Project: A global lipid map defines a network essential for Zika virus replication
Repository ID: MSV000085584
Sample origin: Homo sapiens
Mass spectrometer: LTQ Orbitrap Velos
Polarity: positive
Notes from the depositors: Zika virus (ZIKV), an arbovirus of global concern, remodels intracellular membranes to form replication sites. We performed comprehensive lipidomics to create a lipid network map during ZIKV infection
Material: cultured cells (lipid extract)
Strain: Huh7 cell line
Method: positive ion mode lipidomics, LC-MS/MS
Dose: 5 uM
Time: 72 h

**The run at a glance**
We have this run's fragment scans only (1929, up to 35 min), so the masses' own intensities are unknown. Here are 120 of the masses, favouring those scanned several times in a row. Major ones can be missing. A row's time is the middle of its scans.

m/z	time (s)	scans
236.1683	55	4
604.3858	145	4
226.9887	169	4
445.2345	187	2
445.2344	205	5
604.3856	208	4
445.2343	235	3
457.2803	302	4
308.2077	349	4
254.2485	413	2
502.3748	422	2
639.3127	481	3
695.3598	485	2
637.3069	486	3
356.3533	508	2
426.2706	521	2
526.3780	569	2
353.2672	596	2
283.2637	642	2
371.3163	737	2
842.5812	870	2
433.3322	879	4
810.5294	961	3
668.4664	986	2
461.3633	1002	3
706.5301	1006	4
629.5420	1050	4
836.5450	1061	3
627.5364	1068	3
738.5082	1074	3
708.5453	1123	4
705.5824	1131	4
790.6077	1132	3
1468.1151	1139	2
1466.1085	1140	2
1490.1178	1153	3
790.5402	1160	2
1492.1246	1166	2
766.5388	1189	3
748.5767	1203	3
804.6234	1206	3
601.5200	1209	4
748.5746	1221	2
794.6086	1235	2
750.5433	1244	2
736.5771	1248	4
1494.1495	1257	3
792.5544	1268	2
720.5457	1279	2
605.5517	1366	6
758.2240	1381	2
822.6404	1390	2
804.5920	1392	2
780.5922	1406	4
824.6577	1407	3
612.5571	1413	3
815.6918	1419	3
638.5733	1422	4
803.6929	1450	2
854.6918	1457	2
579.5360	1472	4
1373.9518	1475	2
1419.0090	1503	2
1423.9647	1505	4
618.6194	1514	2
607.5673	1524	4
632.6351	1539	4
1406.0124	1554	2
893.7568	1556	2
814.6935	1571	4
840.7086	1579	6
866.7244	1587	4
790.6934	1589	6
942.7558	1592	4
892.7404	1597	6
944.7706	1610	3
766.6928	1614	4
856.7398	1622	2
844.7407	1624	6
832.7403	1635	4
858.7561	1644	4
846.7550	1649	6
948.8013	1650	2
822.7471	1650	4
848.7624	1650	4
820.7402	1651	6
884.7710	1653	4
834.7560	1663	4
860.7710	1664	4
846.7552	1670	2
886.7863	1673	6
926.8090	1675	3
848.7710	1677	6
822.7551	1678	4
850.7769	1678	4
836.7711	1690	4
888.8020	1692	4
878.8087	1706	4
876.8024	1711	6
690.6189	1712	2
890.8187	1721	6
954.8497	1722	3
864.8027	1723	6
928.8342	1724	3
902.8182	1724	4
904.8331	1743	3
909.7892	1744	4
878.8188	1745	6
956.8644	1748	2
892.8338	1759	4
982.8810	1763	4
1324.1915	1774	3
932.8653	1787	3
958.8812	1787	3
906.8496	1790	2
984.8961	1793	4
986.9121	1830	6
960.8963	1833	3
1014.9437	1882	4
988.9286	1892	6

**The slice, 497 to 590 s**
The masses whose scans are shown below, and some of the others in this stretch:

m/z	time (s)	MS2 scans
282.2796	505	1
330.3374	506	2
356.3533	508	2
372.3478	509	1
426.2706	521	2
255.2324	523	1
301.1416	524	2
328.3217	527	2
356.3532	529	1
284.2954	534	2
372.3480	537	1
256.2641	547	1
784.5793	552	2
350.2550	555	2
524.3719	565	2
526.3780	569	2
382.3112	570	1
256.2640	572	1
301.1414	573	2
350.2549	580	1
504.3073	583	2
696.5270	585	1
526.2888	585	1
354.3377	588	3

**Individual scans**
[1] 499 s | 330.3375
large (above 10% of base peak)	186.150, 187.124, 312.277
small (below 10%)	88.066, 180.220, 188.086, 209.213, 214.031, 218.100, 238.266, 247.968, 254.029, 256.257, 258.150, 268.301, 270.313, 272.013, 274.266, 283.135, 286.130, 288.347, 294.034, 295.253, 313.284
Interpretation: Ion formula probably C20H44NO2+.

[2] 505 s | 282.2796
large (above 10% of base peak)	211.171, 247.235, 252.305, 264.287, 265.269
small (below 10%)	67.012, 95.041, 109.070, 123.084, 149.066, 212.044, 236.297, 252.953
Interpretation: Ion formula probably C18H36NO+. Much of the strong signal is not assigned to this ion.

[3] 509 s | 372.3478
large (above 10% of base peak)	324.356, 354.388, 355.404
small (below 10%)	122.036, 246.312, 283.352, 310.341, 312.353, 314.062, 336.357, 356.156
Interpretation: Ion formula probably C22H46NO3+. Much of the strong signal is not assigned to this ion.

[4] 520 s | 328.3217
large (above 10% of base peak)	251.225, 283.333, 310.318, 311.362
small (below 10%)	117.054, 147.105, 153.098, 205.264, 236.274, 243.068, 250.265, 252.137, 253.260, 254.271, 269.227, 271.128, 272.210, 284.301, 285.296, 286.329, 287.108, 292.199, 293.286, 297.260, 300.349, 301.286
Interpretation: Ion formula probably C20H42NO2+. Much of the strong signal is not assigned to this ion.

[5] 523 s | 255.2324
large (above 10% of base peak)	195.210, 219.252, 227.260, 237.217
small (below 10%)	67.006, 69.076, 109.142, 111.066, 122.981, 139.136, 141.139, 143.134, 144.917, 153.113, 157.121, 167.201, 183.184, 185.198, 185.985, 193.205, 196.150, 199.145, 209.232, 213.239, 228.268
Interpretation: Likely formula C16H30O2 ([M+H]+, ion C16H31O2+). Much of the strong signal is not assigned to this ion.

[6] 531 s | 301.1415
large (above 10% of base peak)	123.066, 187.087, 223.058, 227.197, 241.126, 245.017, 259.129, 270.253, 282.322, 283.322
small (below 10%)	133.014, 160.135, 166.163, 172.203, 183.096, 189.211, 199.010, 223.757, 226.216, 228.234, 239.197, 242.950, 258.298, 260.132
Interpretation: Ion formula probably C16H22NaO4+. This scan alone may not settle the call. Much of the strong signal is not assigned to this ion.

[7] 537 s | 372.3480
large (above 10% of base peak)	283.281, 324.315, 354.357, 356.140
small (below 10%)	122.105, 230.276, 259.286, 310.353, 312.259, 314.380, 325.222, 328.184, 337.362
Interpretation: Ion formula probably C22H46NO3+. Much of the strong signal is not assigned to this ion.

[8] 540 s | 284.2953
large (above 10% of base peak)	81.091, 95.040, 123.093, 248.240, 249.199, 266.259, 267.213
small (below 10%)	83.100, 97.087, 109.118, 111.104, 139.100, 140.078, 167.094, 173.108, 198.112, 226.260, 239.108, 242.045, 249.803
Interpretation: Ion formula probably C18H38NO+. Much of the strong signal is not assigned to this ion.

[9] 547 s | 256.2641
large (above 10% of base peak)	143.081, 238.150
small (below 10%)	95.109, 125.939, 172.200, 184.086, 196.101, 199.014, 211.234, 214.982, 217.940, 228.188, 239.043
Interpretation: Composition C16H34NO+; not identified further. This scan alone may not settle the call. Much of the strong signal is not assigned to this ion.

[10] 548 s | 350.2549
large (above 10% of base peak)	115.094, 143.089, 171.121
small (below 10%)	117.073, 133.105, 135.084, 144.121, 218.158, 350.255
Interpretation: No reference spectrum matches. Formula candidates: C18H40NOS2+, score 0.19.

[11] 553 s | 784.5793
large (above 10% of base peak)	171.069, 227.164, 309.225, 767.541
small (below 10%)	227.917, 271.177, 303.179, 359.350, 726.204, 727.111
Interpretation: Composition C40H82NO13+; not identified further. Confidence 0.98. Likely class: Glycerolipids. This scan alone may not settle the call.
Assigned peaks:
  227.164 = C13H23O3+
  171.069 = C11H9NO+•

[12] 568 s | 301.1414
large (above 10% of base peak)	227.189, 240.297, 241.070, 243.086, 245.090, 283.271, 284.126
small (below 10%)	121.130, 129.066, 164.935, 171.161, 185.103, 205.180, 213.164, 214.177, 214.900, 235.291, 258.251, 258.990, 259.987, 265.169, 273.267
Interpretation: Composition C16H22NaO4+; not identified further. Another ion of the same compound would help confirm this.

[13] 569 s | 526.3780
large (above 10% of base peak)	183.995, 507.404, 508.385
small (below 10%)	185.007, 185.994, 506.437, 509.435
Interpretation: Composition C26H55NO7P+; not identified further. The selected precursor is its M+2 isotope peak.

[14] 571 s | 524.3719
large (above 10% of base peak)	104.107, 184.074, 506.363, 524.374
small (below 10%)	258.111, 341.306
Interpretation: LPC 18:0, C26H54NO7P, [M+H]+; lysophosphatidylcholine by its class-specific fragments.
Assigned peaks:
  524.374 = C26H55NO7P+ (precursor)
  506.363 = C26H53NO6P+ (H2O lost)
  184.074 = C5H15NO4P+
  104.107 = C5H14NO+

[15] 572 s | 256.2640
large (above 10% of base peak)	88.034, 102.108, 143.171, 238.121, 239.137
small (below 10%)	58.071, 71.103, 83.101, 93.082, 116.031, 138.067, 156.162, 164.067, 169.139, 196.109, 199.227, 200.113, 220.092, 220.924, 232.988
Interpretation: Ion formula probably C16H34NO+. Much of the strong signal is not assigned to this ion.

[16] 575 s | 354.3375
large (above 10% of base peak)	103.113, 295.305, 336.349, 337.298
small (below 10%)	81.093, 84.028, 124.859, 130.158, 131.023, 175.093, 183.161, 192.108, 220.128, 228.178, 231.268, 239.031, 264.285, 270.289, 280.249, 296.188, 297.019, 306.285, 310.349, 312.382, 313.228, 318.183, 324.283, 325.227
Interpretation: Ion formula probably C22H44NO2+.

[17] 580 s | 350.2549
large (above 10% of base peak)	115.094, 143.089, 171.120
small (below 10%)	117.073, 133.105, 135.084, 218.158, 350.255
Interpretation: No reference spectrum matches. Formula candidates: C18H40NOS2+, score 0.19.

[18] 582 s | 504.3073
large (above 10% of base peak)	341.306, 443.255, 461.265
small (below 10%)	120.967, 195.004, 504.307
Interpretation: [M+Na]+ of LPE 18:0, C23H48NO7P; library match, given at the level the spectrum supports.
Assigned peaks:
  504.307 = C23H48NNaO7P+ (precursor)
  461.265 = C21H43NaO7P+ (C2H5N lost)
  443.255 = C21H41NaO6P+ (C2H7NO lost)
  341.306 = C21H41O3+
  195.004 = C3H9NaO6P+

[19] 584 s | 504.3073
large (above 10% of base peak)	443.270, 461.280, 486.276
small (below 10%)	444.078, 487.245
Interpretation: Composition C23H48NNaO7P+; not identified further. This scan alone may not settle the call. Much of the strong signal is not assigned to this ion.

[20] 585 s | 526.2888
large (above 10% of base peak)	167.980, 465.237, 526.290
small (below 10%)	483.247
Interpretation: Elutes with scan 18, and the two masses fit one molecule, C23H48NO7P, as [M+Na]+ there and [M+2Na-H]+ here. Without that clue: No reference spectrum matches. Formula candidates: C27H41N3NaO6+, score 0.08.

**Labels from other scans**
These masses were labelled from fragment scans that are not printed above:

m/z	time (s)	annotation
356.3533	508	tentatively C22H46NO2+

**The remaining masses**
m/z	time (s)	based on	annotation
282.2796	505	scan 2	tentatively C18H36NO+ (the spectrum may be mixed)
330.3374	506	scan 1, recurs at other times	tentatively C20H44NO2+ (perhaps background, or a peak's tail)
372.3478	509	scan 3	tentatively C22H46NO3+ (the spectrum may be mixed)
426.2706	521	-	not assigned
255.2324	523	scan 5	probably C16H30O2 [M+H]+ (the spectrum may be mixed)
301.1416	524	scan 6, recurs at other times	tentatively C16H22NaO4+ (the spectrum may be mixed) (perhaps background, or a peak's tail)
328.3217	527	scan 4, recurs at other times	tentatively C20H42NO2+ (the spectrum may be mixed) (perhaps background, or a peak's tail)
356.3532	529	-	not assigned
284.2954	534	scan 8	tentatively C18H38NO+ (the spectrum may be mixed)
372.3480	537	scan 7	tentatively C22H46NO3+ (the spectrum may be mixed)
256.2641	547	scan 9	probably C16H34NO+ (the spectrum may be mixed)
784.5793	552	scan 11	probably C40H82NO13+
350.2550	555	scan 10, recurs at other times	not assigned (perhaps background, or a peak's tail)
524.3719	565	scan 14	LPC 18:0, C26H54NO7P [M+H]+
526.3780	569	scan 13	perhaps an isotope peak of C26H55NO7P+
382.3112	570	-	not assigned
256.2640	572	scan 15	tentatively C16H34NO+ (the spectrum may be mixed)
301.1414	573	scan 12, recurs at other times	probably C16H22NaO4+ (perhaps background, or a peak's tail)
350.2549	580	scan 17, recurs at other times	not assigned (perhaps background, or a peak's tail)
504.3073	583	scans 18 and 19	putatively LPE 18:0, C23H48NO7P [M+Na]+
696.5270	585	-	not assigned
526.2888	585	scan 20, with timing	probably [M+2Na-H]+ of the molecule that gives 504.3073 (putatively LPE 18:0)
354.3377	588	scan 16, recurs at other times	tentatively C22H44NO2+ (perhaps background, or a peak's tail)

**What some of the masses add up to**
- At 583 s, 2 masses probably come from one molecule, putatively LPE 18:0 (C23H48NO7P): 504.3073 [M+Na]+ and 526.2888 [M+2Na-H]+.